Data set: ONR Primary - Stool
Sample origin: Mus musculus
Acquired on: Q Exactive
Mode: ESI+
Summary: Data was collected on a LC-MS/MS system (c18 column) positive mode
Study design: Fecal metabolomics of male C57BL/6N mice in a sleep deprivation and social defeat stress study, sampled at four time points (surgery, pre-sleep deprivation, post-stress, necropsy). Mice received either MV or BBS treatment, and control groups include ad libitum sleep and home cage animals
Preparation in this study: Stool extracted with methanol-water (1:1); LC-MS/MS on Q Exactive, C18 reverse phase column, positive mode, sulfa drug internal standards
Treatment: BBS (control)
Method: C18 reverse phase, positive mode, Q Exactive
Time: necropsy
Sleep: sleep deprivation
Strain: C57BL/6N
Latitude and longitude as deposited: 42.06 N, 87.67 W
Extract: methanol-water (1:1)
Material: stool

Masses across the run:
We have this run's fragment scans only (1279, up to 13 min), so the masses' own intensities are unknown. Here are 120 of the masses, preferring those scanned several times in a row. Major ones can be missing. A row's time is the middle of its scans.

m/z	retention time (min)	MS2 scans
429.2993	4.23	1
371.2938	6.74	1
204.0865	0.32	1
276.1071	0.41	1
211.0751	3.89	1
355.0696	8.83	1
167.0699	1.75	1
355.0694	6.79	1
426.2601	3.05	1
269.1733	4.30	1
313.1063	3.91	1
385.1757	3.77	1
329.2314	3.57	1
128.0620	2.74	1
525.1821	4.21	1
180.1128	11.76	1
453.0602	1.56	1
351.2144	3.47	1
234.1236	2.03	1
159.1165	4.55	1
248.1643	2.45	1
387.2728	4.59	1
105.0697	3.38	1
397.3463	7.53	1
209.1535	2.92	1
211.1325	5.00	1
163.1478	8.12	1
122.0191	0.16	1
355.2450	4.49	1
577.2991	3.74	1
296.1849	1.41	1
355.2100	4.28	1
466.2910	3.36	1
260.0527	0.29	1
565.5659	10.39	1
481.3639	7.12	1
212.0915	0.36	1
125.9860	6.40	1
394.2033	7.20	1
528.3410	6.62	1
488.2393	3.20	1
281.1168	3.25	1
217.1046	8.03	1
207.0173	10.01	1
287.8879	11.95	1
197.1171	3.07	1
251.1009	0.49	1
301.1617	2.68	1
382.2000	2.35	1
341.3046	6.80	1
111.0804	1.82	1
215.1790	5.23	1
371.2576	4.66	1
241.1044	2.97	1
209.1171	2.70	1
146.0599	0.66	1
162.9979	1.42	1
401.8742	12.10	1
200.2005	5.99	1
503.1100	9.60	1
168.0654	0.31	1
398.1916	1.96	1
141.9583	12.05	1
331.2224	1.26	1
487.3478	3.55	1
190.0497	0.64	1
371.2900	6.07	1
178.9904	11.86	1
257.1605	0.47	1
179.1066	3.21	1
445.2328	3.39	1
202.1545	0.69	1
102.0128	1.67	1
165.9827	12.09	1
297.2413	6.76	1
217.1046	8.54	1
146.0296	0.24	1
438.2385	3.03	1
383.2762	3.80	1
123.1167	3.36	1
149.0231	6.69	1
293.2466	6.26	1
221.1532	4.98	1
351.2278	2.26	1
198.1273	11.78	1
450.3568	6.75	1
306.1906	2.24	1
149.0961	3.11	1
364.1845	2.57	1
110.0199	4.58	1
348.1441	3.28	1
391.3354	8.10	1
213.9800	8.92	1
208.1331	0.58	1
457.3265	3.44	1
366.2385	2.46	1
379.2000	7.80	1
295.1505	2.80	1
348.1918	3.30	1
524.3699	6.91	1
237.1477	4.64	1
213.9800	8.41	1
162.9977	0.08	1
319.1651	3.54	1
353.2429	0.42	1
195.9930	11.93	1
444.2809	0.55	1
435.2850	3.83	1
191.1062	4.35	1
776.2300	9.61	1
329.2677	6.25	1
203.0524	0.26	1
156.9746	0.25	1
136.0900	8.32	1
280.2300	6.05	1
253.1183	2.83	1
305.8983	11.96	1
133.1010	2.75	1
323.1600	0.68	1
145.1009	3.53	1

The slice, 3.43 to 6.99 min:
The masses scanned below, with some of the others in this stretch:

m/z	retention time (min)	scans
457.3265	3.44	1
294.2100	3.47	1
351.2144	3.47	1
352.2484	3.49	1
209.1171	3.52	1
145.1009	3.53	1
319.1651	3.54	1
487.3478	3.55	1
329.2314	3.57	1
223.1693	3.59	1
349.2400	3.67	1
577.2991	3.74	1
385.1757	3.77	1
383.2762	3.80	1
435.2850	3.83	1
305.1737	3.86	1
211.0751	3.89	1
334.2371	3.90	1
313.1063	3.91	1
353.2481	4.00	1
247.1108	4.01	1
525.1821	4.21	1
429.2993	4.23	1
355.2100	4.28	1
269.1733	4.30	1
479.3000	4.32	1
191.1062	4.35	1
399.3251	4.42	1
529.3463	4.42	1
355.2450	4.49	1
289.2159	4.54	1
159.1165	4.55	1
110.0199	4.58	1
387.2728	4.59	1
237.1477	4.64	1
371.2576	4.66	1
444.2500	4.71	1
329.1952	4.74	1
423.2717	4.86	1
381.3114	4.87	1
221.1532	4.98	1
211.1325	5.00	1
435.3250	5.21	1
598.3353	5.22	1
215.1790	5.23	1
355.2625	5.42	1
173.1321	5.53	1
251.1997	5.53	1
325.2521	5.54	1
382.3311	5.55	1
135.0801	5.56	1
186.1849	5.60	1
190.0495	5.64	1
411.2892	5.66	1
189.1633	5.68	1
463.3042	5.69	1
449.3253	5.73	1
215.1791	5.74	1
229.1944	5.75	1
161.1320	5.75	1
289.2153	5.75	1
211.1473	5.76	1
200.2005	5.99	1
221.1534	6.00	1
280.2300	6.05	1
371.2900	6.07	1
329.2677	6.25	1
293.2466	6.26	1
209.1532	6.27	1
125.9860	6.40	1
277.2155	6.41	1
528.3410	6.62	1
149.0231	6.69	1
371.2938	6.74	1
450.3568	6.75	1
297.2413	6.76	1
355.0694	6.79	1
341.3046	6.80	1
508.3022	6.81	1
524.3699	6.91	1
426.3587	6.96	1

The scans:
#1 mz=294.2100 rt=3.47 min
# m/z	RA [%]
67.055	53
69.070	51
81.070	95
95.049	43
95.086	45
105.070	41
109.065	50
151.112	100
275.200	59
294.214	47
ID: By mass alone: 81.070 C6H9+, 69.070 C5H9+, 67.055 C5H7+.

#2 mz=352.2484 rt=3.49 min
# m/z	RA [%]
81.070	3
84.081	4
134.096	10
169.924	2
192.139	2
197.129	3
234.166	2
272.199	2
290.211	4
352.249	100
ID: Ion formula probably C20H34NO4+. This scan alone may not settle the call. Estimated probability 0.81.
Peaks: m/z 81.070 C6H9+ | m/z 84.081 C5H10N+ | m/z 134.096 C9H12N+ | m/z 192.139 C12H18NO+ (loss of C8H16O3) | m/z 272.199 C18H26NO+ | m/z 290.211 C18H28NO2+ (loss of C2H6O2) | m/z 352.249 precursor

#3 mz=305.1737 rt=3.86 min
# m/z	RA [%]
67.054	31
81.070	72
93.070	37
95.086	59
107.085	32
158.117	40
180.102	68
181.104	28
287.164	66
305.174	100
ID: The ion is C18H25O4+. Estimated probability 0.96.
Peaks: m/z 67.054 C5H7+ | m/z 81.070 C6H9+ | m/z 93.070 C7H9+ | m/z 95.086 C7H11+ | m/z 107.085 C8H11+ (loss of C10H14O4) | m/z 287.164 C18H23O3+ (loss of H2O) | m/z 305.174 precursor

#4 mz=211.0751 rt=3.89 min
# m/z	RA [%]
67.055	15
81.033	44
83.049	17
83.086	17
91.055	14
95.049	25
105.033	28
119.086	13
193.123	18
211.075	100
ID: The ion is C14H11O2+.

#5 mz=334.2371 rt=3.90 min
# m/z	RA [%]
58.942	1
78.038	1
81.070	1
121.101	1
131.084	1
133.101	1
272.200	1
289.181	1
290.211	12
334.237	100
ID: The ion is C20H32NO3+. Estimated probability 0.99.
Peaks: m/z 81.070 C6H9+ | m/z 121.101 C9H13+ | m/z 133.101 C10H13+ | m/z 272.200 C18H26NO+ (loss of C2H6O2) | m/z 289.181 C18H25O3+ (loss of C2H7N) | m/z 290.211 C18H28NO2+ (loss of C2H4O) | m/z 334.237 precursor

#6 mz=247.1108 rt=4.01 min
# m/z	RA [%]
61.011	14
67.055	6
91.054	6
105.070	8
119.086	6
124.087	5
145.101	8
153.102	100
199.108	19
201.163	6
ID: Ion formula probably C10H19N2O3S+. Estimated probability 0.53.
Peaks: m/z 61.011 C2H5S+ (loss of C8H14N2O3) | m/z 67.055 C5H7+ (loss of C5H12N2O3S) | m/z 91.054 C7H7+ | m/z 105.070 C8H9+ | m/z 119.086 C9H11+ | m/z 153.102 C8H13N2O+ (loss of C2H6O2S) | m/z 199.108 C9H15N2O3+ (loss of CH4S)

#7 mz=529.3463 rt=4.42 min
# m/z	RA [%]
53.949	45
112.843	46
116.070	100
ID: Ion formula probably C30H50NaO6+. Another ion of the same compound would help confirm this.

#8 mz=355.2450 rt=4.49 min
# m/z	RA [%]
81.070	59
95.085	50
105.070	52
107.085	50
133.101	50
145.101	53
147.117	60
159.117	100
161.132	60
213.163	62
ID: Formula only (level 4): C18H36O5, [M+Na]+.
Peaks: m/z 81.070 C6H9+ | m/z 95.085 C7H11+ | m/z 105.070 C8H9+ | m/z 107.085 C8H11+ | m/z 133.101 C10H13+ | m/z 145.101 C11H13+ | m/z 147.117 C11H15+ | m/z 159.117 C12H15+ | m/z 161.132 C12H17+ | m/z 213.163 C16H21+

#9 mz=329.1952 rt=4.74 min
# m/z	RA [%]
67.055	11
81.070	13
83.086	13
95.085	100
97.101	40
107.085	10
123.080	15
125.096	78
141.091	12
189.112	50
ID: The ion is C17H29O6+. Estimated probability 0.97.
Peaks: m/z 67.055 C5H7+ | m/z 81.070 C6H9+ | m/z 83.086 C6H11+ | m/z 95.085 C7H11+ | m/z 97.101 C7H13+ | m/z 107.085 C8H11+ | m/z 123.080 C8H11O+ | m/z 125.096 C8H13O+ | m/z 141.091 C8H13O2+ (loss of C9H16O4) | m/z 189.112 C9H17O4+ (loss of C8H12O2)

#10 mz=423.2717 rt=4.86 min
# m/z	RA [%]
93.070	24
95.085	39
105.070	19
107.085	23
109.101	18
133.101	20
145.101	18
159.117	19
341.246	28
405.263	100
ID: Ion C24H39O6+, likely [M+H]+ of C24H38O6; structure open. Estimated probability 0.93.
Peaks: m/z 93.070 C7H9+ | m/z 95.085 C7H11+ | m/z 105.070 C8H9+ | m/z 107.085 C8H11+ | m/z 109.101 C8H13+ | m/z 133.101 C10H13+ | m/z 145.101 C11H13+ | m/z 159.117 C12H15+ | m/z 341.246 C23H33O2+ | m/z 405.263 C24H37O5+ (loss of H2O)

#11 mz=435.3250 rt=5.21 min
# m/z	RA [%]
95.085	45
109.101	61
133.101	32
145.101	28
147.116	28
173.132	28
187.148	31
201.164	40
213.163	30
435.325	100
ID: The ion is C30H43O2+. Estimated probability 1.00.
Peaks: m/z 95.085 C7H11+ | m/z 109.101 C8H13+ | m/z 133.101 C10H13+ | m/z 145.101 C11H13+ | m/z 147.116 C11H15+ | m/z 173.132 C13H17+ | m/z 187.148 C14H19+ | m/z 201.164 C15H21+ | m/z 213.163 C16H21+ | m/z 435.325 precursor

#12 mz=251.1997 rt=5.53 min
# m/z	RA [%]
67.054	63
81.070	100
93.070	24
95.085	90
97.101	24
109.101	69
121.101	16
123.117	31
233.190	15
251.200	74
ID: The ion is C16H27O2+. Estimated probability 1.00.
Peaks: m/z 67.054 C5H7+ (loss of C11H20O2) | m/z 81.070 C6H9+ (loss of C10H18O2) | m/z 93.070 C7H9+ (loss of C9H18O2) | m/z 95.085 C7H11+ (loss of C9H16O2) | m/z 97.101 C7H13+ (loss of C9H14O2) | m/z 109.101 C8H13+ (loss of C8H14O2) | m/z 121.101 C9H13+ (loss of C7H14O2) | m/z 123.117 C9H15+ (loss of C7H12O2) | m/z 233.190 C16H25O+ (loss of H2O) | m/z 251.200 precursor

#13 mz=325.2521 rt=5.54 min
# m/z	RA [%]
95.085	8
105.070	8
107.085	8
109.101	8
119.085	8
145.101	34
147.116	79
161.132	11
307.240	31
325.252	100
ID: The ion is C23H33O+. Estimated probability 0.99.
Peaks: m/z 95.085 C7H11+ | m/z 105.070 C8H9+ | m/z 107.085 C8H11+ | m/z 109.101 C8H13+ | m/z 119.085 C9H11+ | m/z 145.101 C11H13+ (loss of C12H20O) | m/z 147.116 C11H15+ (loss of C12H18O) | m/z 161.132 C12H17+ (loss of C11H16O) | m/z 307.240 C23H31+ (loss of H2O) | m/z 325.252 precursor

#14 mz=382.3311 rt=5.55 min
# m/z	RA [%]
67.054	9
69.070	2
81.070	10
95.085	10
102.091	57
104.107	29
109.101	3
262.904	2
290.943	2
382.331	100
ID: The ion is C23H44NO3+. Estimated probability 1.00.
Peaks: m/z 67.054 C5H7+ | m/z 81.070 C6H9+ | m/z 95.085 C7H11+ | m/z 102.091 C5H12NO+ | m/z 104.107 C5H14NO+ | m/z 109.101 C8H13+ | m/z 382.331 precursor

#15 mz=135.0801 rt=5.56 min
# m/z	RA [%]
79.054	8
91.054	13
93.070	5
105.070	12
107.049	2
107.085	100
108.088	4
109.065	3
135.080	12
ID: Ion C9H11O+, likely [M+H]+ of C9H10O; structure open. Estimated probability 0.88.
Structure candidates for C9H10O [M+H]+, most likely first: 3,4-Dimethylbenzaldehyde, Cc1ccc(C=O)cc1C, p=15% | 2,4-Dimethylbenzaldehyde, Cc1ccc(C=O)c(C)c1, p=7% | 3,5-Dimethylbenzaldehyde, Cc1cc(C)cc(C=O)c1, p=4% | something else, p=74%
Peaks: m/z 79.054 C6H7+ (loss of C3H4O) | m/z 91.054 C7H7+ (loss of C2H4O) | m/z 93.070 C7H9+ (loss of C2H2O) | m/z 105.070 C8H9+ (loss of CH2O) | m/z 107.085 C8H11+ (loss of CO) | m/z 135.080 precursor

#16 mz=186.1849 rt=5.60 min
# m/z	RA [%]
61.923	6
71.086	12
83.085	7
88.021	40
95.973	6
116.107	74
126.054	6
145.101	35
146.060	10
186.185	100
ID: Ion C11H24NO+, likely [M+H]+ of C11H23NO; structure open. Estimated probability 0.96.
Structure candidates for C11H23NO [M+H]+, most likely first: CCC(C)CNC(=O)C(C)C(C)C (in silico), p=13% | 3-methyl-N-(2-methylbutyl)pentanamide, CCC(C)CNC(=O)CC(C)CC, p=5% | N-[(2S)-2-methylbutyl]hexanamide, CCCCCC(=O)NCC(C)CC, p=4% | something else, p=78%
Peaks: m/z 71.086 C5H11+ (loss of C6H13NO) | m/z 83.085 C6H11+ (loss of C5H13NO) | m/z 116.107 C6H14NO+ (loss of C5H10) | m/z 186.185 precursor

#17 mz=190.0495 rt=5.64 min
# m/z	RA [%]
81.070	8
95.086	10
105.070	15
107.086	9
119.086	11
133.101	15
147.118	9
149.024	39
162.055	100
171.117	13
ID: The ion is C10H8NO3+. Estimated probability 0.93.
Peaks: m/z 149.024 C8H5O3+ (loss of C2H3N) | m/z 162.055 C9H8NO2+ (loss of CO)

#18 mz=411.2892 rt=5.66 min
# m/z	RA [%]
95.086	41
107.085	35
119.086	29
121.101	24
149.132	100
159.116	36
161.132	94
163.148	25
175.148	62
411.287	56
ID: The ion is C27H39O3+. Estimated probability 1.00.
Peaks: m/z 95.086 C7H11+ | m/z 107.085 C8H11+ | m/z 119.086 C9H11+ | m/z 121.101 C9H13+ | m/z 149.132 C11H17+ | m/z 159.116 C12H15+ | m/z 161.132 C12H17+ | m/z 163.148 C12H19+ | m/z 175.148 C13H19+ | m/z 411.287 precursor

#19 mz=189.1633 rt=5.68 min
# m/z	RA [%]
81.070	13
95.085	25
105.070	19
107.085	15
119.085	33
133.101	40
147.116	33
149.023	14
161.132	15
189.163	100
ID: The ion is C14H21+. Estimated probability 1.00.
Peaks: m/z 81.070 C6H9+ (loss of C8H12) | m/z 95.085 C7H11+ (loss of C7H10) | m/z 105.070 C8H9+ (loss of C6H12) | m/z 107.085 C8H11+ (loss of C6H10) | m/z 119.085 C9H11+ (loss of C5H10) | m/z 133.101 C10H13+ (loss of C4H8) | m/z 147.116 C11H15+ (loss of C3H6) | m/z 161.132 C12H17+ (loss of C2H4) | m/z 189.163 precursor

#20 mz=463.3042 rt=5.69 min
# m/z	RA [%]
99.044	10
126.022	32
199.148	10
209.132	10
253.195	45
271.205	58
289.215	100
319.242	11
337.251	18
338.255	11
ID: Ion C27H43O6+, likely [M+H]+ of C27H42O6; structure open. Estimated probability 0.97.
Peaks: m/z 99.044 C5H7O2+ | m/z 199.148 C15H19+ | m/z 209.132 C16H17+ | m/z 253.195 C19H25+ | m/z 271.205 C19H27O+ (loss of C8H16O5) | m/z 289.215 C19H29O2+ (loss of C8H14O4) | m/z 319.242 C24H31+ | m/z 337.251 C24H33O+

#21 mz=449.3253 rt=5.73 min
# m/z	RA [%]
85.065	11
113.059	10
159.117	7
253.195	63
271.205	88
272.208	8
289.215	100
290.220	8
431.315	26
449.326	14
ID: The ion is C27H45O5+. Estimated probability 1.00. Class: Steroids and steroid derivatives.
Peaks: m/z 85.065 C5H9O+ | m/z 113.059 C6H9O2+ | m/z 159.117 C12H15+ | m/z 271.205 C19H27O+ (loss of C8H18O4) | m/z 289.215 C19H29O2+ (loss of C8H16O3) | m/z 431.315 C27H43O4+ (loss of H2O) | m/z 449.326 precursor

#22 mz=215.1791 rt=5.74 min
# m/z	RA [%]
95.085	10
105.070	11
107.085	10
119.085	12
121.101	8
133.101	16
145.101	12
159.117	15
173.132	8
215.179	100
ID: The ion is C16H23+. Estimated probability 1.00.
Peaks: m/z 95.085 C7H11+ (loss of C9H12) | m/z 105.070 C8H9+ (loss of C8H14) | m/z 107.085 C8H11+ (loss of C8H12) | m/z 119.085 C9H11+ (loss of C7H12) | m/z 121.101 C9H13+ (loss of C7H10) | m/z 133.101 C10H13+ (loss of C6H10) | m/z 145.101 C11H13+ (loss of C5H10) | m/z 159.117 C12H15+ (loss of C4H8) | m/z 173.132 C13H17+ (loss of C3H6) | m/z 215.179 precursor

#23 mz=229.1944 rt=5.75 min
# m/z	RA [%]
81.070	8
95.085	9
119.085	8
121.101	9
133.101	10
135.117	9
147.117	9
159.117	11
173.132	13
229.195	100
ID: The ion is C17H25+. Estimated probability 0.99.
Peaks: m/z 81.070 C6H9+ (loss of C11H16) | m/z 95.085 C7H11+ (loss of C10H14) | m/z 119.085 C9H11+ (loss of C8H14) | m/z 121.101 C9H13+ (loss of C8H12) | m/z 133.101 C10H13+ (loss of C7H12) | m/z 135.117 C10H15+ (loss of C7H10) | m/z 147.117 C11H15+ (loss of C6H10) | m/z 159.117 C12H15+ (loss of C5H10) | m/z 173.132 C13H17+ (loss of C4H8) | m/z 229.195 precursor

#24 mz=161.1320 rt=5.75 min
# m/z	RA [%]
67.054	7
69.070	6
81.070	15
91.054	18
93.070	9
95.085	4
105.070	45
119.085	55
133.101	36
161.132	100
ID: The ion is C12H17+. Estimated probability 0.99.
Peaks: m/z 67.054 C5H7+ (loss of C7H10) | m/z 69.070 C5H9+ (loss of C7H8) | m/z 81.070 C6H9+ (loss of C6H8) | m/z 91.054 C7H7+ (loss of C5H10) | m/z 93.070 C7H9+ (loss of C5H8) | m/z 95.085 C7H11+ (loss of C5H6) | m/z 105.070 C8H9+ (loss of C4H8) | m/z 119.085 C9H11+ (loss of C3H6) | m/z 133.101 C10H13+ (loss of C2H4) | m/z 161.132 precursor

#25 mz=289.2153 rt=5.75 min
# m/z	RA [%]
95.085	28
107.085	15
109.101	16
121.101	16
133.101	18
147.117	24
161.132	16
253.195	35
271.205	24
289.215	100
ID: The ion is C19H29O2+. Estimated probability 1.00.
Peaks: m/z 95.085 C7H11+ (loss of C12H18O2) | m/z 107.085 C8H11+ (loss of C11H18O2) | m/z 109.101 C8H13+ (loss of C11H16O2) | m/z 121.101 C9H13+ (loss of C10H16O2) | m/z 133.101 C10H13+ (loss of C9H16O2) | m/z 147.117 C11H15+ (loss of C8H14O2) | m/z 161.132 C12H17+ (loss of C7H12O2) | m/z 253.195 C19H25+ (loss of 2 H2O) | m/z 271.205 C19H27O+ (loss of H2O) | m/z 289.215 precursor

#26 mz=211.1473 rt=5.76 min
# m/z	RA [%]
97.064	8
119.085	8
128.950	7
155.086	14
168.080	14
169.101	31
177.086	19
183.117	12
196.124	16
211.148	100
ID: The ion is C16H19+. Estimated probability 1.00.
Peaks: m/z 119.085 C9H11+ (loss of C7H8) | m/z 155.086 C12H11+ (loss of C4H8) | m/z 169.101 C13H13+ (loss of C3H6) | m/z 183.117 C14H15+ (loss of C2H4) | m/z 196.124 C15H16+• | m/z 211.148 precursor

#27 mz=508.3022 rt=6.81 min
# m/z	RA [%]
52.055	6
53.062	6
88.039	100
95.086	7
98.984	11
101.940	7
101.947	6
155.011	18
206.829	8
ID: Ion formula probably C24H47NO8P+. Estimated probability 0.81. Class: Glycerophospholipids.
Peaks: m/z 88.039 C3H6NO2+ | m/z 95.086 C7H11+ | m/z 98.984 H4O4P+ | m/z 155.011 C3H8O5P+

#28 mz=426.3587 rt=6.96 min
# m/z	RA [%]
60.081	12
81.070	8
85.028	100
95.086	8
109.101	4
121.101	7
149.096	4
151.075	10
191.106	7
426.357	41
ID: The ion is C25H48NO4+. Estimated probability 1.00.
Peaks: m/z 60.081 C3H10N+ | m/z 81.070 C6H9+ | m/z 85.028 C4H5O2+ | m/z 95.086 C7H11+ | m/z 121.101 C9H13+ | m/z 151.075 C9H11O2+ | m/z 191.106 C12H15O2+ | m/z 426.357 precursor

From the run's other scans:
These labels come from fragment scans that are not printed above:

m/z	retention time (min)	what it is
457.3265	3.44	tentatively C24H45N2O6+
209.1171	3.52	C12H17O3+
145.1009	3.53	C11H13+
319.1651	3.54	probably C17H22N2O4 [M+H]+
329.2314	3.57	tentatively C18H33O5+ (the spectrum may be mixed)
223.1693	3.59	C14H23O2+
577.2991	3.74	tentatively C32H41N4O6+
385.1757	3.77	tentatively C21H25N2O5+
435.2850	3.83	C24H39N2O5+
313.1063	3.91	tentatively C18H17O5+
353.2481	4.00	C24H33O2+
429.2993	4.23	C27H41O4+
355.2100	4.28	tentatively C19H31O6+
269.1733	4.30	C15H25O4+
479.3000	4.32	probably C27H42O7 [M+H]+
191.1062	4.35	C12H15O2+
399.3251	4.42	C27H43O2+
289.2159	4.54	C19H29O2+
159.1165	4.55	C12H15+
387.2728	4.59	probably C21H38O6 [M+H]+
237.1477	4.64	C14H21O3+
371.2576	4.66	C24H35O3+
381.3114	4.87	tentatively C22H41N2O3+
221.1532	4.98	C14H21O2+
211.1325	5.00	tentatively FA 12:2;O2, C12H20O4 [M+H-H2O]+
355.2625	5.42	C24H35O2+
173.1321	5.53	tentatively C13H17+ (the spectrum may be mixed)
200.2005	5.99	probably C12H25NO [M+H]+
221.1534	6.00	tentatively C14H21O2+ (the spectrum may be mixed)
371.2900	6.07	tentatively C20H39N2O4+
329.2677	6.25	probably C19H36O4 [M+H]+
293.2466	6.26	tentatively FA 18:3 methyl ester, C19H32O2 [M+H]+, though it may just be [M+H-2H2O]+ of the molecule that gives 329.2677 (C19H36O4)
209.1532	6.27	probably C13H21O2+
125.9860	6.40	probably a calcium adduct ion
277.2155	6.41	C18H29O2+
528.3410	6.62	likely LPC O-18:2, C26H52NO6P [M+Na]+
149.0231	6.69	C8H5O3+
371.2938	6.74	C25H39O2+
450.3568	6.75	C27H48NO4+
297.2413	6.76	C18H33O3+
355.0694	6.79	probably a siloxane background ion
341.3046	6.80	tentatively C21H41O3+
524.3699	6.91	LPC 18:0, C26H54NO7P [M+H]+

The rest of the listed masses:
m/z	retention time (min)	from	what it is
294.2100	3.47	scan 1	not assigned
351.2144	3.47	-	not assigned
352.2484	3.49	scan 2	tentatively C20H34NO4+
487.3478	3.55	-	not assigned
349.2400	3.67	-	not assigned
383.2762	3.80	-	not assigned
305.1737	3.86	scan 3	C18H25O4+
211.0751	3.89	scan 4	probably C14H11O2+
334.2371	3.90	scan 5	C20H32NO3+
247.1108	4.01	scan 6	tentatively C10H19N2O3S+
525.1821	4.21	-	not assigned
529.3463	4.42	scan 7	tentatively C30H50NaO6+
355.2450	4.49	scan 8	probably C18H36O5 [M+Na]+
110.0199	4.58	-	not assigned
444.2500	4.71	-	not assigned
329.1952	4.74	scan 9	C17H29O6+
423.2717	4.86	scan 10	probably C24H38O6 [M+H]+
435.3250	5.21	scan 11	C30H43O2+
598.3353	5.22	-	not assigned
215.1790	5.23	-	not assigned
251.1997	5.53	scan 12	C16H27O2+
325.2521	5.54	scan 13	C23H33O+
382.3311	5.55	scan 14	C23H44NO3+
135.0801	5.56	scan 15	probably C9H10O [M+H]+
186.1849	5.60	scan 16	probably C11H23NO [M+H]+
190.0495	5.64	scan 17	C10H8NO3+
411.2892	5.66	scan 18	C27H39O3+
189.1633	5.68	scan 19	C14H21+
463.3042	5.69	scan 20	probably C27H42O6 [M+H]+
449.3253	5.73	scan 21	C27H45O5+
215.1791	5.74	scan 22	C16H23+
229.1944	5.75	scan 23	C17H25+
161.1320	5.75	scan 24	C12H17+
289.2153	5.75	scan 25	C19H29O2+
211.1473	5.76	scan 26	C16H19+
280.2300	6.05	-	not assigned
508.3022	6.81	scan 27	tentatively C24H47NO8P+
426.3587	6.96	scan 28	C25H48NO4+